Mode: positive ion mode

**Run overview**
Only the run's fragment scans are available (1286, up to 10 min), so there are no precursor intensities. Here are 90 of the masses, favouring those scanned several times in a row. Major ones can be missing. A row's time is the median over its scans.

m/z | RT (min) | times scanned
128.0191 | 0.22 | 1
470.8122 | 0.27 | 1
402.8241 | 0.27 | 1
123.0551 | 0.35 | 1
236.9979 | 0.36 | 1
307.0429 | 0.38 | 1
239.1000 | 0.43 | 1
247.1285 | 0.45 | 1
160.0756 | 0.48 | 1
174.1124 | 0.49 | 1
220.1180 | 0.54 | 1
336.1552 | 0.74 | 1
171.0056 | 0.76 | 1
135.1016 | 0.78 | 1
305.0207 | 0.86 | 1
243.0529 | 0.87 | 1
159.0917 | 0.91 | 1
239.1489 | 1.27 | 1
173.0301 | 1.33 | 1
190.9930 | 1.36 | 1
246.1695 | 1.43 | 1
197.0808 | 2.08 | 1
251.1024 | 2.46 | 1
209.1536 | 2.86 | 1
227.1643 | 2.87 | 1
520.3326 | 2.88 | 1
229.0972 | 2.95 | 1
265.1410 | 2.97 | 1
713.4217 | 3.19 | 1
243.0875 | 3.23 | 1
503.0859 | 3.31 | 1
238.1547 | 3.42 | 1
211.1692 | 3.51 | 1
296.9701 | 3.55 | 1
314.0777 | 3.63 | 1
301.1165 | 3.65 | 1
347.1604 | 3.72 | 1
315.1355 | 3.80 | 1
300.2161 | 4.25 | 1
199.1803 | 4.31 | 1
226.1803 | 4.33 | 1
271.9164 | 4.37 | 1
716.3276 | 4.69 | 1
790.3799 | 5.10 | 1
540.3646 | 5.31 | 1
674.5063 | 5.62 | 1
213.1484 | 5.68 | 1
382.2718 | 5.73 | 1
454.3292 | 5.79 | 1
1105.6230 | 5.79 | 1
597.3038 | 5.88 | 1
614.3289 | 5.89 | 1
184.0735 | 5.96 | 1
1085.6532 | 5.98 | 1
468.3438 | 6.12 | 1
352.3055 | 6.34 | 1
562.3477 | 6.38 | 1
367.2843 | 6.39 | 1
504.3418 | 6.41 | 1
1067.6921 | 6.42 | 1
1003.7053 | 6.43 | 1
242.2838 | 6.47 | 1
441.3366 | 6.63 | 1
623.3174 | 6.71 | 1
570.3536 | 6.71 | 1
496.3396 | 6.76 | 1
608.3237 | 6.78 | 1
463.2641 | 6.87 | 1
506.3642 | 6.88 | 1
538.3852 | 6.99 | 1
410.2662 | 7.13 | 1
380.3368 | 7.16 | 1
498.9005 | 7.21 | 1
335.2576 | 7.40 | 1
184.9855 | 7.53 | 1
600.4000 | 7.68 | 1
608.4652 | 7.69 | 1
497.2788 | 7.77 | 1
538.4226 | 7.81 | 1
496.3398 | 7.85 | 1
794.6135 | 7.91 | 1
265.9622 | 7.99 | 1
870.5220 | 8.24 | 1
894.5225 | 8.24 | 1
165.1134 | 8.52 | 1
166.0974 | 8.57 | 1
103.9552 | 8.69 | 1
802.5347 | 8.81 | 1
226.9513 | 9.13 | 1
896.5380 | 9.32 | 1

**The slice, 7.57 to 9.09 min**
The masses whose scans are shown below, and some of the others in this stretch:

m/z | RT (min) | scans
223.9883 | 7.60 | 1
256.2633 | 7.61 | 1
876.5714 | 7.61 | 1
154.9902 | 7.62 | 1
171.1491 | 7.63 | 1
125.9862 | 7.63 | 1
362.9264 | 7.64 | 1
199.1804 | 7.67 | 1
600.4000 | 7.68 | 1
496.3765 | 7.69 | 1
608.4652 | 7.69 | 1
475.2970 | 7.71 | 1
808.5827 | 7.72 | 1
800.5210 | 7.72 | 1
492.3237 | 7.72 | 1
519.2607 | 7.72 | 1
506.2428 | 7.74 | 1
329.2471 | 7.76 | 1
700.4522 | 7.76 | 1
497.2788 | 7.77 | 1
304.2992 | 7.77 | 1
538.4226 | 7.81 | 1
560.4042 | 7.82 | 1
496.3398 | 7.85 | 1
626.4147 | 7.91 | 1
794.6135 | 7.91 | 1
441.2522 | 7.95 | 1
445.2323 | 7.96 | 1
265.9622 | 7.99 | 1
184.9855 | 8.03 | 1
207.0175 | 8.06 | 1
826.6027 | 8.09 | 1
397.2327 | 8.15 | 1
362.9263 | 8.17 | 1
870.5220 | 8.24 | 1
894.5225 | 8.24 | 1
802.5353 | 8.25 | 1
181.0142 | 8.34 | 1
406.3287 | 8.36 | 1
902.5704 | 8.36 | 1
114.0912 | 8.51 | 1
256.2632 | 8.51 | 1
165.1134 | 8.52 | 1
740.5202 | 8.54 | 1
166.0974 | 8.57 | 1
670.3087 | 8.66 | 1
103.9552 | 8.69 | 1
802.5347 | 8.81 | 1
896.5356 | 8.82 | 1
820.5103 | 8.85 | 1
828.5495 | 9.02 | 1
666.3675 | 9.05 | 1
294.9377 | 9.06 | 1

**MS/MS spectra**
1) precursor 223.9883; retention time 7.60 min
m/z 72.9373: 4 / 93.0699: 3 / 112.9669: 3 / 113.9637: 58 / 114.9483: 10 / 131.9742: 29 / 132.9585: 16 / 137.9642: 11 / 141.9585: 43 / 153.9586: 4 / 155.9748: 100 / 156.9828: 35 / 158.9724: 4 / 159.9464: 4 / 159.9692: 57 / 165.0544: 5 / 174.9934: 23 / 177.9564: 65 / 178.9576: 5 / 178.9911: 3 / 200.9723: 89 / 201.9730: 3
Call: Likely inorganic or metal-containing ion.

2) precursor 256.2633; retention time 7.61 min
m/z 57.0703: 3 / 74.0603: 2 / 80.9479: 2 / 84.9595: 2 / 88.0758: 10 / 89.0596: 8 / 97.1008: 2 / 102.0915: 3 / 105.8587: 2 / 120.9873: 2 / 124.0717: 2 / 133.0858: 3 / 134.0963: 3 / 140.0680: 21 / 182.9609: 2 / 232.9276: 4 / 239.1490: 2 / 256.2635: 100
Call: Best ion formula, uncertain: C16H34NO+.

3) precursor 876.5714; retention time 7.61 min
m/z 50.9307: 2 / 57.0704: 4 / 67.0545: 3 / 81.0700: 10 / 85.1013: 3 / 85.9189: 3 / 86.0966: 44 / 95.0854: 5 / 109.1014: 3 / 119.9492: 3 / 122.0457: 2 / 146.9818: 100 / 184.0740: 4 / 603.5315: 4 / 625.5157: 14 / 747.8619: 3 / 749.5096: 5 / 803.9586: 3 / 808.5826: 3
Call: By mass alone: 86.0966 C5H12N+, 81.0700 C6H9+.

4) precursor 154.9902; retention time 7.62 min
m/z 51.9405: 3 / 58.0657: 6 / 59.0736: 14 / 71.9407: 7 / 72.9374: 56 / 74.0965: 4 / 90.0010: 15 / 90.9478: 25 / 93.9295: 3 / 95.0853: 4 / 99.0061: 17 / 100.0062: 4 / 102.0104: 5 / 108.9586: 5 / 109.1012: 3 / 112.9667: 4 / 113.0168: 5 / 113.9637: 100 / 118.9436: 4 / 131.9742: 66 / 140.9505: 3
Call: Likely inorganic or metal-containing ion.

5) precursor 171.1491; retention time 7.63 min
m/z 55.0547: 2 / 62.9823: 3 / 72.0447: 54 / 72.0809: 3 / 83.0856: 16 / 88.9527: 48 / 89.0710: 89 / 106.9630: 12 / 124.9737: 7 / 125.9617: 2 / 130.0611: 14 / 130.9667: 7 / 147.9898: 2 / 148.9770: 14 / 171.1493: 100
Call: [M+H]+ of C9H18N2O; best candidate, uncertain: 3-Cyclohexyl-1,1-dimethylurea, CN(C)C(=O)NC1CCCCC1.
Structure candidates for C9H18N2O [M+H]+, most likely first:
3-Cyclohexyl-1,1-dimethylurea, CN(C)C(=O)NC1CCCCC1 0.54
something else 0.46
Fragment ions:
72.0447 C3H6NO+ (loss of C6H13N)
83.0856 C6H11+ (loss of C3H8N2O)
89.0710 C3H9N2O+ (loss of C6H10)
171.1493 precursor

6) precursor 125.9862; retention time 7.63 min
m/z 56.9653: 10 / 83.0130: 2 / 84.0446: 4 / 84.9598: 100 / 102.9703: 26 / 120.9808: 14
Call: Likely calcium adduct ion: CaC3H4NO2+.

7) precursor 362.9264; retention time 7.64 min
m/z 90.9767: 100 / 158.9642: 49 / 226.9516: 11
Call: Likely salt cluster ion.

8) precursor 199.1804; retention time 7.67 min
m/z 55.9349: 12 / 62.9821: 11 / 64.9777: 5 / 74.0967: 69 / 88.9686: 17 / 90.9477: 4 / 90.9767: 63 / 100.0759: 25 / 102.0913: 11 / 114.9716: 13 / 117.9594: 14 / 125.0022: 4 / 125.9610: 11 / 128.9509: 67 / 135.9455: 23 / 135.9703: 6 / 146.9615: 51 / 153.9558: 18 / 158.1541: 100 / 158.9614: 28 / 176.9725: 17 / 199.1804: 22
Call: Best ion formula, uncertain: C11H23N2O+. Much of the strong signal is not assigned to this ion.

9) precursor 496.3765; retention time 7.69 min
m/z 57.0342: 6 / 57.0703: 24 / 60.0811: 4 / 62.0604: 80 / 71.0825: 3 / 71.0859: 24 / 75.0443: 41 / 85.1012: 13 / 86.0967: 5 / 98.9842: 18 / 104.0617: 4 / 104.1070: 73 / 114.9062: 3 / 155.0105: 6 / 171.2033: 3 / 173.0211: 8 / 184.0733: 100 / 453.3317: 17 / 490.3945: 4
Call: A weak lead: LPE O-20:0, C25H54NO6P, [M+H]+.
Fragment ions:
57.0342 C3H5O+
57.0703 C4H9+
62.0604 C2H8NO+
71.0859 C5H11+
75.0443 C3H7O2+
85.1012 C6H13+
86.0967 C5H12N+
98.9842 H4O4P+
104.1070 C5H14NO+
155.0105 C3H8O5P+
173.0211 C3H10O6P+
184.0733 C5H15NO4P+

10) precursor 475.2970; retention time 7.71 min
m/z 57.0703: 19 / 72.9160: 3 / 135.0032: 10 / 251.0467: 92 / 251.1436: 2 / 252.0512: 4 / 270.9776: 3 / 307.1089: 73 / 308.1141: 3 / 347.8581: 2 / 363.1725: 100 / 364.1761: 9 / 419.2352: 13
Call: [M+H]+ of C28H43O4P; best candidate, uncertain: bis(2,4-ditert-butylphenyl) hydrogen phosphate, CC(C)(C)c1ccc(OP(=O)(O)Oc2ccc(C(C)(C)C)cc2C(C)(C)C)c(C(C)(C)C)c1. Likely class: Organic phosphoric acids and derivatives.
Structure candidates for C28H43O4P [M+H]+, most likely first:
bis(2,4-ditert-butylphenyl) hydrogen phosphate, CC(C)(C)c1ccc(OP(=O)(O)Oc2ccc(C(C)(C)C)cc2C(C)(C)C)c(C(C)(C)C)c1 0.58
something else 0.42
Fragment ions:
57.0703 C4H9+
251.0467 C12H12O4P+
307.1089 C16H20O4P+ (loss of C12H24)
363.1725 C20H28O4P+ (loss of C8H16)
419.2352 C24H36O4P+ (loss of C4H8)

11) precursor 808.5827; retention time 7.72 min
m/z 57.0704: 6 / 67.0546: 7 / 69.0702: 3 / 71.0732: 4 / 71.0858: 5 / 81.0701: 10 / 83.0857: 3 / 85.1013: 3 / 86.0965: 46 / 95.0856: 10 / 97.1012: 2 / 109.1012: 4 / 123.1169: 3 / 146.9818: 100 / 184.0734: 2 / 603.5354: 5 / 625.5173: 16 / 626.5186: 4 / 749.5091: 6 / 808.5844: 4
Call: Ion C44H84NNaO8P+, likely [M+Na]+ of C44H84NO8P; structure open. Likely class: Glycerophospholipids.
Fragment ions:
57.0704 C4H9+
67.0546 C5H7+
71.0858 C5H11+
81.0701 C6H9+
86.0965 C5H12N+
95.0856 C7H11+
109.1012 C8H13+
146.9818 C2H5NaO4P+
603.5354 C39H71O4+
749.5091 C41H75NaO8P+ (loss of C3H9N)
808.5844 precursor

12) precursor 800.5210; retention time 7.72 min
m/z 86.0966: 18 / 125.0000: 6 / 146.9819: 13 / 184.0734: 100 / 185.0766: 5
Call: Best ion formula, uncertain: C44H76NNaO8P+. Likely class: Glycerophospholipids.
Fragment ions:
86.0966 C5H12N+
146.9819 C2H5NaO4P+

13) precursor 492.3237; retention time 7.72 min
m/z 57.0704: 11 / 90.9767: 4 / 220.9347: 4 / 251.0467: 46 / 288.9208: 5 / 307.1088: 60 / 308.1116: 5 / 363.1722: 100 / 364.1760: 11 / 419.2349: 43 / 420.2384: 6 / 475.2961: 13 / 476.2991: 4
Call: Comes out with scan 10, and the two masses fit one molecule, C28H43O4P, as [M+H]+ there and [M+NH4]+ here. [M+NH4]+ of C28H43O4P; best candidate, uncertain: bis(2,4-ditert-butylphenyl) hydrogen phosphate, CC(C)(C)c1ccc(OP(=O)(O)Oc2ccc(C(C)(C)C)cc2C(C)(C)C)c(C(C)(C)C)c1.
Structure candidates for C28H43O4P [M+NH4]+, most likely first:
bis(2,4-ditert-butylphenyl) hydrogen phosphate, CC(C)(C)c1ccc(OP(=O)(O)Oc2ccc(C(C)(C)C)cc2C(C)(C)C)c(C(C)(C)C)c1 0.64
bis(2,6-ditert-butylphenyl) hydrogen phosphate, CC(C)(C)c1cccc(C(C)(C)C)c1OP(=O)(O)Oc1c(C(C)(C)C)cccc1C(C)(C)C 0.04
bis(3,5-ditert-butylphenyl) hydrogen phosphate, CC(C)(C)c1cc(OP(=O)(O)Oc2cc(C(C)(C)C)cc(C(C)(C)C)c2)cc(C(C)(C)C)c1 0.03
something else 0.29
Fragment ions:
57.0704 C4H9+
251.0467 C12H12O4P+
307.1088 C16H20O4P+ (loss of C12H27N)
363.1722 C20H28O4P+ (loss of C8H19N)
419.2349 C24H36O4P+ (loss of C4H11N)
475.2961 C28H44O4P+ (loss of NH3)

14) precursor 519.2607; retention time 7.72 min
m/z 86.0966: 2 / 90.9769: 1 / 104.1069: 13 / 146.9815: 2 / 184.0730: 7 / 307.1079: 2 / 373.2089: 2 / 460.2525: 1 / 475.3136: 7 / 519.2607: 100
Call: Elutes with scan 10, and the two masses fit one molecule, C28H43O4P, as [M+H]+ there and [M+2Na-H]+ here. From this scan alone: By mass alone: 104.1069 C5H14NO+, 86.0966 C5H12N+. Often a marker: 104.1069 (choline); isomers are possible.

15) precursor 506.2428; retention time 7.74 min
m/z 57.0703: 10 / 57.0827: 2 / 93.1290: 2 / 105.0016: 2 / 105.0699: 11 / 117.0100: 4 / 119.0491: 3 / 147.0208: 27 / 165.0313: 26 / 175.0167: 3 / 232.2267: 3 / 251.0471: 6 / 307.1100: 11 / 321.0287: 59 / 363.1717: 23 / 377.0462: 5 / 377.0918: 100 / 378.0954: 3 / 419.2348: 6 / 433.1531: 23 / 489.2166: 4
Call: Ion C23H42NO7P2+, likely [M+NH4]+ of C23H38O7P2; structure open. This scan alone may not settle the call.
Structure candidates for C23H38O7P2 [M+NH4]+, most likely first:
CC(C)(C)c1cc(C(C)(C)C)c(OP2OCC3(CO2)COP(=O)(O)OC3)c(C(C)(C)C)c1 (in silico) 0.13
something else 0.87
Fragment ions:
57.0703 C4H9+
105.0699 C8H9+
147.0208 C5H8O3P+
165.0313 C5H10O4P+
251.0471 C12H12O4P+
321.0287 C11H15O7P2+ (loss of C12H27N)
363.1717 C20H28O4P+
377.0918 C15H23O7P2+ (loss of C8H19N)
433.1531 C19H31O7P2+ (loss of C4H11N)

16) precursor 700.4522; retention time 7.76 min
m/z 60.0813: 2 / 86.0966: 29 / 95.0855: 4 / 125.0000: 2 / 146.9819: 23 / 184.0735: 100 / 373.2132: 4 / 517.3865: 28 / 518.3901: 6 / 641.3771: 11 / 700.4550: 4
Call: The ion is C35H68NNaO9P+. This scan alone may not settle the call.
Fragment ions:
86.0966 C5H12N+
95.0855 C7H11+
146.9819 C2H5NaO4P+
517.3865 C30H54NaO5+ (loss of C5H14NO4P)
641.3771 C32H59NaO9P+ (loss of C3H9N)
700.4550 precursor

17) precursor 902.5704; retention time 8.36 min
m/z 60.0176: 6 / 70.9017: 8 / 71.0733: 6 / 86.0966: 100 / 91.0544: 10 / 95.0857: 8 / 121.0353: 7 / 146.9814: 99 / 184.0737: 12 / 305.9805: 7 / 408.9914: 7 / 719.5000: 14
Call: By mass alone: 95.0857 C7H11+, 91.0544 C7H7+, 86.0966 C5H12N+.

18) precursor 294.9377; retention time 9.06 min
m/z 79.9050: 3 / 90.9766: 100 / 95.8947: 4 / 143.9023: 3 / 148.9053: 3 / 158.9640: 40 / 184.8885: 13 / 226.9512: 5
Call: Likely salt cluster ion.

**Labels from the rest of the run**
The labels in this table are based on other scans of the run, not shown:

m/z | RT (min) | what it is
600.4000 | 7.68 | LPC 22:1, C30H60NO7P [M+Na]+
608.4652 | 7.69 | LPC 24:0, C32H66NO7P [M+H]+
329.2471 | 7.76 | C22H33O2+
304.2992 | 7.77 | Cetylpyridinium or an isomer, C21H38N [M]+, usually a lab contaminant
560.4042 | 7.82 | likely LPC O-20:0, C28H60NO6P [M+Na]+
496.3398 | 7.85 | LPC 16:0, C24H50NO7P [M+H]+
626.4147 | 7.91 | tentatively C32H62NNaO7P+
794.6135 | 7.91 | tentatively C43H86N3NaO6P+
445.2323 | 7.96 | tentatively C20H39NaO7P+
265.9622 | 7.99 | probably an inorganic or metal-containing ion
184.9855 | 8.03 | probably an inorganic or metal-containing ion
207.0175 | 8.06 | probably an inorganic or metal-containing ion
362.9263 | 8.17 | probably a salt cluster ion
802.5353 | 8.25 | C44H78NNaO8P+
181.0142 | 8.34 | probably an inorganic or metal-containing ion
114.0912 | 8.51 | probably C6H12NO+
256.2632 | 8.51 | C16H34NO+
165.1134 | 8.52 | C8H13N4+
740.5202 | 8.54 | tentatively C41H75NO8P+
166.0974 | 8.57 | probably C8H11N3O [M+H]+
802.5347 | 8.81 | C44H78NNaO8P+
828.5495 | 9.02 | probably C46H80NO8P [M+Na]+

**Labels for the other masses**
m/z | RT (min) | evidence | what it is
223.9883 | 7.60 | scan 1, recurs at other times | probably an inorganic or metal-containing ion (perhaps background, or a peak's tail)
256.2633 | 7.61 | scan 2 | tentatively C16H34NO+
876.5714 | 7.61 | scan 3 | unlabelled
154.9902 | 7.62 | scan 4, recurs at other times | probably an inorganic or metal-containing ion (perhaps background, or a peak's tail)
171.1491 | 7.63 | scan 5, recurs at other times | tentatively 3-Cyclohexyl-1,1-dimethylurea, C9H18N2O [M+H]+ (perhaps background, or a peak's tail)
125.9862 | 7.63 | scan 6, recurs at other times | probably a calcium adduct ion (perhaps background, or a peak's tail)
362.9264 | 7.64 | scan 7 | probably a salt cluster ion
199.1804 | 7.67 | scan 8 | tentatively C11H23N2O+ (the spectrum may be mixed)
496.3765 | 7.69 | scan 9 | tentatively LPE O-20:0, C25H54NO6P [M+H]+
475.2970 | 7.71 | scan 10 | tentatively bis(2,4-ditert-butylphenyl) hydrogen phosphate, C28H43O4P [M+H]+, usually a lab contaminant
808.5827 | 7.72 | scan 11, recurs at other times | probably C44H84NO8P [M+Na]+ (perhaps background, or a peak's tail)
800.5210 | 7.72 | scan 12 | tentatively C44H76NNaO8P+
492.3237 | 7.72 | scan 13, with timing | probably [M+NH4]+ of the molecule that gives 475.2970 (C28H43O4P), usually a lab contaminant
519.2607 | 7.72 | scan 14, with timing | probably [M+2Na-H]+ of the molecule that gives 475.2970 (C28H43O4P), usually a lab contaminant
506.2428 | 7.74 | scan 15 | probably C23H38O7P2 [M+NH4]+
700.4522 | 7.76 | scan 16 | probably C35H68NNaO9P+
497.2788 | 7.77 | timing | probably [M+Na]+ of the molecule that gives 475.2970 (C28H43O4P), usually a lab contaminant
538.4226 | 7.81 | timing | probably [M+H]+ of the molecule that gives 560.4042 (likely LPC O-20:0)
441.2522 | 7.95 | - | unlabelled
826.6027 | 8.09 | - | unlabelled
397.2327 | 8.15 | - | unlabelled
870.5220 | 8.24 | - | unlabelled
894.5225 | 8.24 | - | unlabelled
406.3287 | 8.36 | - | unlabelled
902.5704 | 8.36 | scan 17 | unlabelled
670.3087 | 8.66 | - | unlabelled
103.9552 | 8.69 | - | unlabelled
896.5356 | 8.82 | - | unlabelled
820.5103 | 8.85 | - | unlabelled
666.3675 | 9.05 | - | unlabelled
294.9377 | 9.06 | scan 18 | probably a salt cluster ion

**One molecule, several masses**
- At 7.71 min, 4 masses probably come from one molecule, tentatively bis(2,4-ditert-butylphenyl) hydrogen phosphate (C28H43O4P), usually a lab contaminant: 475.2970 [M+H]+, 497.2788 [M+Na]+, 492.3237 [M+NH4]+ and 519.2607 [M+2Na-H]+.
- At 7.82 min, 2 masses probably come from one molecule, likely LPC O-20:0 (C28H60NO6P): 560.4042 [M+Na]+ and 538.4226 [M+H]+.